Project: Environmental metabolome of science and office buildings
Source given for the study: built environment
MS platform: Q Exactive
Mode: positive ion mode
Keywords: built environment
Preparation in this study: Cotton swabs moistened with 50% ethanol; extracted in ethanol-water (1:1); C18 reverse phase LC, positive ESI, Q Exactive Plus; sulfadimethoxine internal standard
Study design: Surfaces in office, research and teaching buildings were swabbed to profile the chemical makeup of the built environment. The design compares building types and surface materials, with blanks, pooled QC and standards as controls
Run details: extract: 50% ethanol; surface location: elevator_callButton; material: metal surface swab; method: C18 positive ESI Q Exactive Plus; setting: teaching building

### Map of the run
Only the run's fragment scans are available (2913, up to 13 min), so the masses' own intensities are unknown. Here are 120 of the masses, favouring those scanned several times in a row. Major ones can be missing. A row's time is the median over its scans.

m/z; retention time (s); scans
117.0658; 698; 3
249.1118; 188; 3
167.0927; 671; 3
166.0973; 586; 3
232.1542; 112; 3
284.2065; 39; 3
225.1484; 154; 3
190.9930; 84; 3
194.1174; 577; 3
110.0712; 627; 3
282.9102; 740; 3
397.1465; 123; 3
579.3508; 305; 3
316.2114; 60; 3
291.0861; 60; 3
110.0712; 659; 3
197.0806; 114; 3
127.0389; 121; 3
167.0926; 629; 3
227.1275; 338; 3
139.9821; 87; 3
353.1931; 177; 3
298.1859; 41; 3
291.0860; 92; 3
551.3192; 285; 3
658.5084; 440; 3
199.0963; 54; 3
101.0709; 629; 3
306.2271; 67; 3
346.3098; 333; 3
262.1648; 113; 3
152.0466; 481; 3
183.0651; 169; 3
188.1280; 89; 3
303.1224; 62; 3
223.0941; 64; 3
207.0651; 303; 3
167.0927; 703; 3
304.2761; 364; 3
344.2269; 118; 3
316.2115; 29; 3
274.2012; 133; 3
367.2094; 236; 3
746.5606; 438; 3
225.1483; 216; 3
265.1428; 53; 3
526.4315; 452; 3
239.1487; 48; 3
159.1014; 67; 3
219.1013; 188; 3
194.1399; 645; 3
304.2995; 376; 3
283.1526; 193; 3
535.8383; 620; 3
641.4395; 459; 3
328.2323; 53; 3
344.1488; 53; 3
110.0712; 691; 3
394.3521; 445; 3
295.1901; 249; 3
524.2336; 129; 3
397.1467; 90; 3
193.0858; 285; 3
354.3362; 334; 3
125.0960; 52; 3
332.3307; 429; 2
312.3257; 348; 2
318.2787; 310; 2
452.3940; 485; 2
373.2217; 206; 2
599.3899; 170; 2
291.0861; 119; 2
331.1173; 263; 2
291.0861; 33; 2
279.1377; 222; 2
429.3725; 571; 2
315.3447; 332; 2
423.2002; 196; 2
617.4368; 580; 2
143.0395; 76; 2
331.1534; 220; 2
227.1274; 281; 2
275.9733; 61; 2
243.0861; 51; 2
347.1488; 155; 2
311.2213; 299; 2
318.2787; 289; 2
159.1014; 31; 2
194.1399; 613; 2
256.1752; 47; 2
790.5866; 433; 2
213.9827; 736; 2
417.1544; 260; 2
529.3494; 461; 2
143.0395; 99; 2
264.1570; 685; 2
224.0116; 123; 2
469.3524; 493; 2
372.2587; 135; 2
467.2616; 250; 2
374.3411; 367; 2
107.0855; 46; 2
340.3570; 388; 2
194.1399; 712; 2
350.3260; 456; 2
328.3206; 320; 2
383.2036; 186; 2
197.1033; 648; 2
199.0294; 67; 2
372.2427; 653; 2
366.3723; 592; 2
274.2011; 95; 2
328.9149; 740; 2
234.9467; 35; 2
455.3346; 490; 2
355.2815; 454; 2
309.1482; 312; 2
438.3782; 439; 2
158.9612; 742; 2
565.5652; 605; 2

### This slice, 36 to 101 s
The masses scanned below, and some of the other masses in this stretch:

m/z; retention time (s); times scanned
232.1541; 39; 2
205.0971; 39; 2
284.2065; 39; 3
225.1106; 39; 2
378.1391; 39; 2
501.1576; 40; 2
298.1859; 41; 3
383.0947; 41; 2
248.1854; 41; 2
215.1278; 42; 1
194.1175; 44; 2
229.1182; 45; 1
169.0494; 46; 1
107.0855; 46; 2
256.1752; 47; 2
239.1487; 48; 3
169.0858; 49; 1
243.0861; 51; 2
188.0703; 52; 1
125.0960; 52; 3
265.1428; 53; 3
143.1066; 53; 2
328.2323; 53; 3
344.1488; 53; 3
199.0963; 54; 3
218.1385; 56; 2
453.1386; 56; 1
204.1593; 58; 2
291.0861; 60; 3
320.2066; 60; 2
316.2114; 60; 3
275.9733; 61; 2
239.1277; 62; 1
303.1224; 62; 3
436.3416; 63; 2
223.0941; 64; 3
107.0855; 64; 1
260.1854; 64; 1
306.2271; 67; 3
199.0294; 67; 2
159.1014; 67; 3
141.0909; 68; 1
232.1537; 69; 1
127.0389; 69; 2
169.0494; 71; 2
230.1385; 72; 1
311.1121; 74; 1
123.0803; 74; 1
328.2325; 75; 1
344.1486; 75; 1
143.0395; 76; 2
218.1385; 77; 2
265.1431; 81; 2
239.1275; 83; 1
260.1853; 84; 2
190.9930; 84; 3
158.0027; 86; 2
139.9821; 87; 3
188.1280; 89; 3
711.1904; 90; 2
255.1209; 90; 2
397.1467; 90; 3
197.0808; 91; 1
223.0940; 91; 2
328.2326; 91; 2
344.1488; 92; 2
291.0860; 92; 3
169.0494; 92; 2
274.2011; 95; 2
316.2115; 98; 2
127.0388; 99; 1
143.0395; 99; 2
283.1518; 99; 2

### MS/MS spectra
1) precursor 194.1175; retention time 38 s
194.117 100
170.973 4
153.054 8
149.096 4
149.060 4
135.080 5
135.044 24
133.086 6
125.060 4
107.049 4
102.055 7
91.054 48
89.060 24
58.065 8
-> Ion formula C11H16NO2+; adduct and structure open.
Peak assignments:
  58.065 = C3H8N+
  91.054 = C7H7+
  102.055 = C4H8NO2+
  107.049 = C7H7O+
  125.060 = C7H9O2+
  135.044 = C8H7O2+
  135.080 = C9H11O+
  149.060 = C9H9O2+
  149.096 = C10H13O+
  194.117 = precursor

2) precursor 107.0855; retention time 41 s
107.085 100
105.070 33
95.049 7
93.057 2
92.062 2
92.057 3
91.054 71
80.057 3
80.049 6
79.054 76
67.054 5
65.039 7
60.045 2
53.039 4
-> Ion formula C8H11+; adduct and structure open. May be an in-source fragment.
Peak assignments:
  53.039 = C4H5+
  65.039 = C5H5+
  67.054 = C5H7+
  79.054 = C6H7+
  91.054 = C7H7+
  107.085 = precursor

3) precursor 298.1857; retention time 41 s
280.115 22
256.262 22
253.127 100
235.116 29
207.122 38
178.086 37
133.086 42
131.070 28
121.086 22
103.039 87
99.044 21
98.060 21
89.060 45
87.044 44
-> Ion formula C12H28NO7+; adduct and structure open.
Peak assignments:
  87.044 = C4H7O2+
  89.060 = C4H9O2+
  99.044 = C5H7O2+
  103.039 = C4H7O3+
  121.086 = C5H13O3+
  131.070 = C6H11O3+
  133.086 = C6H13O3+
  207.122 = C9H19O5+
  253.127 = C10H21O7+

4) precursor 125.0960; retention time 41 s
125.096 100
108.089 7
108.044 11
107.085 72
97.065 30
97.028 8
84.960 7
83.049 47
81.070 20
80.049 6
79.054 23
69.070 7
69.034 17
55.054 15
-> Ion formula C8H13O+; adduct and structure open. May be an in-source fragment.
Peak assignments:
  55.054 = C4H7+
  69.034 = C4H5O+
  69.070 = C5H9+
  79.054 = C6H7+
  81.070 = C6H9+
  83.049 = C5H7O+
  97.065 = C6H9O+
  107.085 = C8H11+
  125.096 = precursor

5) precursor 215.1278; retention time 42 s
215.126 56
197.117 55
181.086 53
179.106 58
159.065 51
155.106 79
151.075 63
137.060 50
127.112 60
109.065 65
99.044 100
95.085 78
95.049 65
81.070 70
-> Ion formula C11H19O4+; adduct and structure open.
Peak assignments:
  81.070 = C6H9+
  95.049 = C6H7O+
  95.085 = C7H11+
  99.044 = C5H7O2+
  109.065 = C7H9O+
  127.112 = C8H15O+
  137.060 = C8H9O2+
  151.075 = C9H11O2+
  155.106 = C9H15O2+
  159.065 = C7H11O4+
  179.106 = C11H15O2+
  181.086 = C10H13O3+
  197.117 = C11H17O3+
  215.126 = precursor

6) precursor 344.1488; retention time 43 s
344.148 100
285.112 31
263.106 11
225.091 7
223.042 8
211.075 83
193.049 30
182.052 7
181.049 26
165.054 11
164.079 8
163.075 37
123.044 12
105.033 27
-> Likely formula C19H18O5 ([M+NH4]+, ion C19H22NO5+).
Peak assignments:
  105.033 = C7H5O+
  123.044 = C7H7O2+
  163.075 = C10H11O2+
  165.054 = C9H9O3+
  181.049 = C9H9O4+
  193.049 = C10H9O4+
  211.075 = C14H11O2+
  225.091 = C15H13O2+
  263.106 = C18H15O2+
  285.112 = C17H17O4+
  344.148 = precursor

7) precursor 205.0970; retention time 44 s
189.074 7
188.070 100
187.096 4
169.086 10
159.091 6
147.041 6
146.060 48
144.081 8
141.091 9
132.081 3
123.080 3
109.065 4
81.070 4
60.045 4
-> Level 3: C11H12N2O2 | [M+H]+ | Tryptophan or isomer | C(=O)(O)C(N)Cc1c[nH]c2ccccc12 The spectrum does not separate it from O=C(O)CNCc1c[nH]c2ccccc12.
Peak assignments:
  132.081 = C9H10N+
  144.081 = C10H10N+
  146.060 = C9H8NO+
  159.091 = C10H11N2+
  188.070 = C11H10NO2+

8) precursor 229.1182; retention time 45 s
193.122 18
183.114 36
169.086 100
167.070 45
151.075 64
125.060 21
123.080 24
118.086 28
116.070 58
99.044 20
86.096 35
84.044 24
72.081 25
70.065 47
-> Likely formula C10H16N2O4 ([M+H]+, ion C10H17N2O4+).
Peak assignments:
  70.065 = C4H8N+
  72.081 = C4H10N+
  84.044 = C4H6NO+
  86.096 = C5H12N+
  99.044 = C5H7O2+
  116.070 = C5H10NO2+
  118.086 = C5H12NO2+
  123.080 = C8H11O+
  125.060 = C7H9O2+
  151.075 = C9H11O2+
  167.070 = C9H11O3+
  169.086 = C9H13O3+

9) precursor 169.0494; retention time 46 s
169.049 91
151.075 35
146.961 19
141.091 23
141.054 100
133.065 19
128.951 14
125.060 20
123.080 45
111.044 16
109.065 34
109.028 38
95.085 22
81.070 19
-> Likely formula C8H8O4 ([M+H]+, ion C8H9O4+).
Structure candidates for C8H8O4 [M+H]+, most likely first:
  2,6-Dimethoxyquinone, COC1=CC(=O)C=C(OC)C1=O, p=0.18
  2,5-Dimethoxy-1,4-benzoquinone, COC1=CC(=O)C(OC)=CC1=O, p=0.14
  4,5-dimethoxycyclohexa-3,5-diene-1,2-dione, COC1=CC(=O)C(=O)C=C1OC, p=0.05
  3,5-dimethoxycyclohexa-3,5-diene-1,2-dione, COC1=CC(=O)C(=O)C(OC)=C1, p=0.04
  not listed, p=0.59
Peak assignments:
  81.070 = C6H9+
  109.028 = C6H5O2+
  111.044 = C6H7O2+
  125.060 = C7H9O2+
  141.054 = C7H9O3+
  169.049 = precursor

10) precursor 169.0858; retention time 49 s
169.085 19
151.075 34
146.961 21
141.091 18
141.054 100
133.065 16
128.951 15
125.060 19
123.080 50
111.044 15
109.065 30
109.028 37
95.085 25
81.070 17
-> Ion formula C9H13O3+; adduct and structure open.
Peak assignments:
  81.070 = C6H9+
  95.085 = C7H11+
  109.028 = C6H5O2+
  109.065 = C7H9O+
  111.044 = C6H7O2+
  123.080 = C8H11O+
  125.060 = C7H9O2+
  133.065 = C9H9O+
  141.054 = C7H9O3+
  141.091 = C8H13O2+
  151.075 = C9H11O2+
  169.085 = precursor

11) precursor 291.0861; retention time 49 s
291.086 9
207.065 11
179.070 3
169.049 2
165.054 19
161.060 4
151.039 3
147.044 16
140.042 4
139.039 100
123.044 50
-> Level 2: epicatechin | C15H14O6 | [M+H]+ | Oc1cc(O)c2c(c1)OC(c1ccc(O)c(O)c1)C(O)C2 The spectrum does not separate it from 3`,4,4`,5,7-Pentahydroxyflavan (Oc1cc(O)c2c(c1)OC(c1ccc(O)c(O)c1)CC2O).
Peak assignments:
  123.044 = C7H7O2+
  139.039 = C7H7O3+
  147.044 = C9H7O2+
  151.039 = C8H7O3+
  161.060 = C10H9O2+
  165.054 = C9H9O3+
  169.049 = C8H9O4+
  179.070 = C10H11O3+
  207.065 = C11H11O4+
  291.086 = precursor

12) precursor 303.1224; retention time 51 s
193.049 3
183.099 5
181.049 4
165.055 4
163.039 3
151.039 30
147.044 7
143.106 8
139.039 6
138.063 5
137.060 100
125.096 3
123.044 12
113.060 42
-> Likely formula C17H18O5 ([M+H]+, ion C17H19O5+).
Peak assignments:
  113.060 = C6H9O2+
  123.044 = C7H7O2+
  137.060 = C8H9O2+
  139.039 = C7H7O3+
  147.044 = C9H7O2+
  151.039 = C8H7O3+
  165.055 = C9H9O3+

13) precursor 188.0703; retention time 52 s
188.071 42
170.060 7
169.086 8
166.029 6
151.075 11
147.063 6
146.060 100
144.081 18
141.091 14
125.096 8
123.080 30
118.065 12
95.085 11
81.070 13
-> Ion formula C11H10NO2+; adduct and structure open.
Peak assignments:
  118.065 = C8H8N+
  144.081 = C10H10N+
  146.060 = C9H8NO+
  170.060 = C11H8NO+
  188.071 = precursor

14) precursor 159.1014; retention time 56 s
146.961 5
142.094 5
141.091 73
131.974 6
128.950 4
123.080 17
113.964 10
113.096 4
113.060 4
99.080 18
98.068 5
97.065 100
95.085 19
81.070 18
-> Likely formula C8H14O3 ([M+H]+, ion C8H15O3+).
Peak assignments:
  81.070 = C6H9+
  95.085 = C7H11+
  97.065 = C6H9O+
  99.080 = C6H11O+
  123.080 = C8H11O+
  141.091 = C8H13O2+

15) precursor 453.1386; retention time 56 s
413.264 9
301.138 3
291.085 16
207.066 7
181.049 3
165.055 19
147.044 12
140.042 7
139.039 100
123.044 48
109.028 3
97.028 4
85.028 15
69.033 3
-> Likely formula C21H24O11 ([M+H]+, ion C21H25O11+).
Structure candidates for C21H24O11 [M+H]+, most likely first:
  Catechin 7-O-glucopyranoside, OCC1OC(Oc2cc(O)c3c(c2)OC(c2ccc(O)c(O)c2)C(O)C3)C(O)C(O)C1O, p=0.50
  Catechin-5-O-glucoside, OCC1OC(Oc2cc(O)cc3c2CC(O)C(c2ccc(O)c(O)c2)O3)C(O)C(O)C1O, p=0.17
  Catechin 4'-O-glucopyranoside, OCC1OC(Oc2ccc(C3Oc4cc(O)cc(O)c4CC3O)cc2O)C(O)C(O)C1O, p=0.07
  Catechin 3'-glucoside, OCC1OC(Oc2cc(C3Oc4cc(O)cc(O)c4CC3O)ccc2O)C(O)C(O)C1O, p=0.05
  not listed, p=0.21
Peak assignments:
  85.028 = C4H5O2+
  123.044 = C7H7O2+
  139.039 = C7H7O3+
  147.044 = C9H7O2+
  165.055 = C9H9O3+
  207.066 = C11H11O4+

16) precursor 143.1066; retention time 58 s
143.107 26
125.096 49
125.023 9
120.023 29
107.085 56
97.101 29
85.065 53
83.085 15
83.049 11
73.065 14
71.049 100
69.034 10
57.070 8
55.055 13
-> Ion formula C8H15O2+; adduct and structure open.
Peak assignments:
  55.055 = C4H7+
  57.070 = C4H9+
  69.034 = C4H5O+
  71.049 = C4H7O+
  73.065 = C4H9O+
  83.049 = C5H7O+
  83.085 = C6H11+
  85.065 = C5H9O+
  97.101 = C7H13+
  107.085 = C8H11+
  125.096 = C8H13O+
  143.107 = precursor

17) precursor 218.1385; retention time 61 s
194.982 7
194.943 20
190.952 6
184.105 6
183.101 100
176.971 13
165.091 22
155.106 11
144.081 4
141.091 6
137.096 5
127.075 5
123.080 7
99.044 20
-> Ion formula C10H20NO4+; adduct and structure open.
Peak assignments:
  99.044 = C5H7O2+
  123.080 = C8H11O+
  127.075 = C7H11O2+
  137.096 = C9H13O+
  141.091 = C8H13O2+
  155.106 = C9H15O2+
  165.091 = C10H13O2+
  183.101 = C10H15O3+

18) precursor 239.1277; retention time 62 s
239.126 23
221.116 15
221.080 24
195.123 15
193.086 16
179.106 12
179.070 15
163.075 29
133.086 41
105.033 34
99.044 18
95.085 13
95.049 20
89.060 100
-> Best ion formula, uncertain: C13H19O4+.
Peak assignments:
  89.060 = C4H9O2+
  95.049 = C6H7O+
  95.085 = C7H11+
  99.044 = C5H7O2+
  105.033 = C7H5O+
  133.086 = C6H13O3+
  163.075 = C10H11O2+
  179.070 = C10H11O3+
  179.106 = C11H15O2+
  193.086 = C11H13O3+
  239.126 = precursor

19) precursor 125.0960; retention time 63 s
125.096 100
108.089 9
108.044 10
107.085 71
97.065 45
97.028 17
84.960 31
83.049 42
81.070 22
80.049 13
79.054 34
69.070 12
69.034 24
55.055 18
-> Ion formula C8H13O+; adduct and structure open.
Peak assignments:
  55.055 = C4H7+
  69.034 = C4H5O+
  69.070 = C5H9+
  79.054 = C6H7+
  81.070 = C6H9+
  83.049 = C5H7O+
  97.065 = C6H9O+
  107.085 = C8H11+
  125.096 = precursor

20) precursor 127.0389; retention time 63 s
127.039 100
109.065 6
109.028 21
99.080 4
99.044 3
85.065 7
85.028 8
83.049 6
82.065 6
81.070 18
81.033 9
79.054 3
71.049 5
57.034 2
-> Ion formula C6H7O3+; adduct and structure open.
Peak assignments:
  57.034 = C3H5O+
  71.049 = C4H7O+
  81.033 = C5H5O+
  83.049 = C5H7O+
  85.028 = C4H5O2+
  99.044 = C5H7O2+
  109.028 = C6H5O2+
  127.039 = precursor

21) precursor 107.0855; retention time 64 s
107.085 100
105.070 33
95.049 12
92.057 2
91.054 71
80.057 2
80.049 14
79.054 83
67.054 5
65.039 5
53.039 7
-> Ion formula C8H11+; adduct and structure open. May be an in-source fragment.
Peak assignments:
  53.039 = C4H5+
  65.039 = C5H5+
  67.054 = C5H7+
  79.054 = C6H7+
  91.054 = C7H7+
  107.085 = precursor

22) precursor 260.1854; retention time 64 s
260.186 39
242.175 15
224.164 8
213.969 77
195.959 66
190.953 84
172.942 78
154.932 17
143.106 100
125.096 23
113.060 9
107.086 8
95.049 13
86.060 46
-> Best ion formula, uncertain: C13H26NO4+. Much of the strong signal is not assigned to this ion.

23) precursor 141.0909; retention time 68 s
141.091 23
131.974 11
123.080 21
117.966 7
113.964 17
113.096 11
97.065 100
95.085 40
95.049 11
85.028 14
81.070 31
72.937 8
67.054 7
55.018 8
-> This mass peaks at the same time as that of scan 14, and together they fit one molecule, C8H14O3, as [M+H]+ there and [M+H-H2O]+ here. The ion is then C8H13O2+.
Peak assignments:
  55.018 = C3H3O+
  67.054 = C5H7+
  81.070 = C6H9+
  85.028 = C4H5O2+
  95.049 = C6H7O+
  95.085 = C7H11+
  97.065 = C6H9O+
  113.096 = C7H13O+
  123.080 = C8H11O+
  141.091 = precursor

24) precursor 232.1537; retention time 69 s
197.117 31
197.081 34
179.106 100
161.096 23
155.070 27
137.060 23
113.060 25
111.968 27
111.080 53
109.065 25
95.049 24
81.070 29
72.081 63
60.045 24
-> Ion formula C11H22NO4+; adduct and structure open.
Peak assignments:
  81.070 = C6H9+
  95.049 = C6H7O+
  109.065 = C7H9O+
  111.080 = C7H11O+
  113.060 = C6H9O2+
  137.060 = C8H9O2+
  155.070 = C8H11O3+
  161.096 = C11H13O+
  179.106 = C11H15O2+
  197.117 = C11H17O3+

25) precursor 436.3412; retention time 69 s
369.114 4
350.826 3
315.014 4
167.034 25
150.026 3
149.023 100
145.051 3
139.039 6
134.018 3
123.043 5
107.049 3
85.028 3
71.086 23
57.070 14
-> Likely formula C26H42O4 ([M+NH4]+, ion C26H46NO4+).
Structure candidates for C26H42O4 [M+NH4]+, most likely first:
  Dinonyl phthalate, CCCCCCCCCOC(=O)c1ccccc1C(=O)OCCCCCCCCC, p=0.11
  Octyl decyl phthalate, CCCCCCCCCCOC(=O)c1ccccc1C(=O)OCCCCCCCC, p=0.05
  1-O-heptyl 2-O-undecyl benzene-1,2-dicarboxylate, CCCCCCCCCCCOC(=O)c1ccccc1C(=O)OCCCCCCC, p=0.04
  bis(2-ethylheptyl) benzene-1,2-dicarboxylate, CCCCCC(CC)COC(=O)c1ccccc1C(=O)OCC(CC)CCCCC, p=0.03
  not listed, p=0.77
Peak assignments:
  57.070 = C4H9+
  71.086 = C5H11+
  123.043 = C7H7O2+
  139.039 = C7H7O3+
  149.023 = C8H5O3+
  167.034 = C8H7O4+

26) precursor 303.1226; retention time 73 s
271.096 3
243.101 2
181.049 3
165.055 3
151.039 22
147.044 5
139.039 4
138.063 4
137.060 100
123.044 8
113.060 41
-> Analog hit: 5-[6-(3-hydroxy-4-methoxyphenyl)-1,3,3a,4,6,6a-hexahydrofuro[3,4-c]furan-3-yl]-2-methoxyphenol | COc1ccc(C2OCC3C(c4ccc(OC)c(O)c4)OCC23)cc1O | [M+H]+ | delta -56.0262 | -C3H4O. Formula C17H18O5, [M+H]+. The link is tentative.
Peak assignments:
  137.060 = C8H9O2+
  139.039 = C7H7O3+
  147.044 = C9H7O2+
  151.039 = C8H7O3+
  271.096 = C16H15O4+

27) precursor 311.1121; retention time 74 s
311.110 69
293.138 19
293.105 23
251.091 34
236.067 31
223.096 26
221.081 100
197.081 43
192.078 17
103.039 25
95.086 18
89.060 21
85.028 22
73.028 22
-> C15H19O7+ fits the precursor's mass; [M+H]+ of C15H18O7. Structure not assigned.
Peak assignments:
  73.028 = C3H5O2+
  85.028 = C4H5O2+
  89.060 = C4H9O2+
  95.086 = C7H11+
  103.039 = C4H7O3+
  192.078 = C11H12O3+•
  197.081 = C10H13O4+
  221.081 = C12H13O4+
  223.096 = C12H15O4+
  236.067 = C12H12O5+•
  251.091 = C13H15O5+
  311.110 = precursor

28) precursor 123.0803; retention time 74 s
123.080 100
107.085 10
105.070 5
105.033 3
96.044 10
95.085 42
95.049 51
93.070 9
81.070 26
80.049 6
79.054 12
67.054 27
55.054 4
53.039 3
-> Ion formula C8H11O+; adduct and structure open.
Peak assignments:
  53.039 = C4H5+
  55.054 = C4H7+
  67.054 = C5H7+
  79.054 = C6H7+
  81.070 = C6H9+
  93.070 = C7H9+
  95.049 = C6H7O+
  95.085 = C7H11+
  105.070 = C8H9+
  123.080 = precursor

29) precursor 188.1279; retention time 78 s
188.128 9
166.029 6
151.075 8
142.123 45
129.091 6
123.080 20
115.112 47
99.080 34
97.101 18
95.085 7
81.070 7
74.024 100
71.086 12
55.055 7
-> Tentatively 2-amino-4-oxononanoic acid, CCCCCC(=O)CC(N)C(=O)O (C9H17NO3, [M+H]+).
Structure candidates for C9H17NO3 [M+H]+, most likely first:
  2-amino-4-oxononanoic acid, CCCCCC(=O)CC(N)C(=O)O, p=0.70
  not listed, p=0.30
Peak assignments:
  55.055 = C4H7+
  71.086 = C5H11+
  74.024 = C2H4NO2+
  81.070 = C6H9+
  95.085 = C7H11+
  97.101 = C7H13+
  99.080 = C6H11O+
  115.112 = C7H15O+
  123.080 = C8H11O+
  129.091 = C7H13O2+
  142.123 = C8H16NO+
  188.128 = precursor

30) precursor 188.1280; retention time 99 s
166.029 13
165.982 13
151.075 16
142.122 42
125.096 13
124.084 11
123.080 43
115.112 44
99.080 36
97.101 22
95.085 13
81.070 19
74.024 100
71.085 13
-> Tentatively 2-amino-4-oxononanoic acid, CCCCCC(=O)CC(N)C(=O)O (C9H17NO3, [M+H]+).
Structure candidates for C9H17NO3 [M+H]+, most likely first:
  2-amino-4-oxononanoic acid, CCCCCC(=O)CC(N)C(=O)O, p=0.67
  not listed, p=0.33
Peak assignments:
  71.085 = C5H11+
  74.024 = C2H4NO2+
  81.070 = C6H9+
  95.085 = C7H11+
  97.101 = C7H13+
  99.080 = C6H11O+
  115.112 = C7H15O+
  123.080 = C8H11O+
  125.096 = C8H13O+
  142.122 = C8H16NO+

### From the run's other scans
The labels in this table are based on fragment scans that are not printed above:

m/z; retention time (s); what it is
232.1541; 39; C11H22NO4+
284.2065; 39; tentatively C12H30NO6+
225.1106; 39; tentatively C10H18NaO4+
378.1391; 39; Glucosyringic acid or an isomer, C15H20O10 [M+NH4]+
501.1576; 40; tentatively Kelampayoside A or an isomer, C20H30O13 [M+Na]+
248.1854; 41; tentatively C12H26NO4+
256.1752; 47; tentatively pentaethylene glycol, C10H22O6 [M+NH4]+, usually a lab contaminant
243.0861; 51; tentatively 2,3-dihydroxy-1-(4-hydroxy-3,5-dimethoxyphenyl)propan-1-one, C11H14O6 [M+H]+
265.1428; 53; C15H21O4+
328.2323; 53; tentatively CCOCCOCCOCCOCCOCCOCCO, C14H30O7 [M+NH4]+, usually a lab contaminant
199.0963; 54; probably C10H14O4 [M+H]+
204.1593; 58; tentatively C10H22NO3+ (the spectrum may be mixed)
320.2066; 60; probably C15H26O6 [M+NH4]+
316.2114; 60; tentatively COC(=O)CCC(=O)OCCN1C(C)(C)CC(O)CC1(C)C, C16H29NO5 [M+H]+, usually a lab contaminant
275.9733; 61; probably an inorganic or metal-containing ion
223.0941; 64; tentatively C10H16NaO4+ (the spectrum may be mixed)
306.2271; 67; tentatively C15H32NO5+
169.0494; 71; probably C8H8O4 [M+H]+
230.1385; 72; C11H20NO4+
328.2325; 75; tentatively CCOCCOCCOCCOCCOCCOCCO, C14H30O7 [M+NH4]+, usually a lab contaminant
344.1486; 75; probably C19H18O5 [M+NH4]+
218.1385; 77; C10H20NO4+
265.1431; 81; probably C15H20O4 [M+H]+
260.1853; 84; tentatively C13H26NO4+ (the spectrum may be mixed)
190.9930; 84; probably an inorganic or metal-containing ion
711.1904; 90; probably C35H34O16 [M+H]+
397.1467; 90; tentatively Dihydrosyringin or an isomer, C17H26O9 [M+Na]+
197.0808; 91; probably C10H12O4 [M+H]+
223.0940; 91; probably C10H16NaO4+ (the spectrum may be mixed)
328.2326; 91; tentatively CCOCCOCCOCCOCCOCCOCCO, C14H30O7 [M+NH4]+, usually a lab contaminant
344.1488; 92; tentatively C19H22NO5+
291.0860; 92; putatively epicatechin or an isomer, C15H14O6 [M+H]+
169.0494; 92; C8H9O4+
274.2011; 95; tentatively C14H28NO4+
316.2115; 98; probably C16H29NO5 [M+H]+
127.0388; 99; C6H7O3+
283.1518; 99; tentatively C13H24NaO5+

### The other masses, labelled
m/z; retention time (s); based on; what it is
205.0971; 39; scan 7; tentatively Tryptophan or an isomer, C11H12N2O2 [M+H]+
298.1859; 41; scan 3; C12H28NO7+
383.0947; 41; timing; probably [M+Na]+ of the molecule that gives 378.1391 (Glucosyringic acid or an isomer)
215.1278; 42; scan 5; C11H19O4+
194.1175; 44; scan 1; C11H16NO2+
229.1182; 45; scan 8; probably C10H16N2O4 [M+H]+
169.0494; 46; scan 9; probably C8H8O4 [M+H]+
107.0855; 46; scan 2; C8H11+
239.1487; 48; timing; probably [M+H]+ of the molecule that gives 256.1752 (tentatively pentaethylene glycol), usually a lab contaminant
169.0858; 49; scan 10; C9H13O3+
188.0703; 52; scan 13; C11H10NO2+
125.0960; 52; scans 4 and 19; C8H13O+
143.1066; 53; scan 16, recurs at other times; C8H15O2+ (perhaps background, or a peak's tail)
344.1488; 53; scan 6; probably C19H18O5 [M+NH4]+
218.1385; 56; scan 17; C10H20NO4+
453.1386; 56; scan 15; probably C21H24O11 [M+H]+
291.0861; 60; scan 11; putatively epicatechin or an isomer, C15H14O6 [M+H]+
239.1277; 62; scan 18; tentatively C13H19O4+
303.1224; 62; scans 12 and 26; probably C17H18O5 [M+H]+
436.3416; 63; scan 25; probably C26H42O4 [M+NH4]+
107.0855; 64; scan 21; C8H11+
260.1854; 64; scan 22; tentatively C13H26NO4+ (the spectrum may be mixed)
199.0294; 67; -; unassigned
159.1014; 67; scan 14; probably C8H14O3 [M+H]+
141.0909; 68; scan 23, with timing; probably [M+H-H2O]+ of the molecule that gives 159.1014 (C8H14O3)
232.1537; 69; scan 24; C11H22NO4+
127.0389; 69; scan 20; C6H7O3+
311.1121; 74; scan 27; probably C15H18O7 [M+H]+
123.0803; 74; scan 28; C8H11O+
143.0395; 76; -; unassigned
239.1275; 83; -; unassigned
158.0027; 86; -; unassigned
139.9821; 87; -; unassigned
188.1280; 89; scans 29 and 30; tentatively 2-amino-4-oxononanoic acid, C9H17NO3 [M+H]+
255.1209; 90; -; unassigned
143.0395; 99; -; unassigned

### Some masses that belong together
- At 39 s, 2 masses probably come from one molecule, Glucosyringic acid or an isomer (C15H20O10): 378.1391 [M+NH4]+ and 383.0947 [M+Na]+.
- At 47 s, 2 masses probably come from one molecule, tentatively pentaethylene glycol (C10H22O6), usually a lab contaminant: 256.1752 [M+NH4]+ and 239.1487 [M+H]+.
- At 67 s, 2 masses probably come from one molecule, C8H14O3: 159.1014 [M+H]+ and 141.0909 [M+H-H2O]+.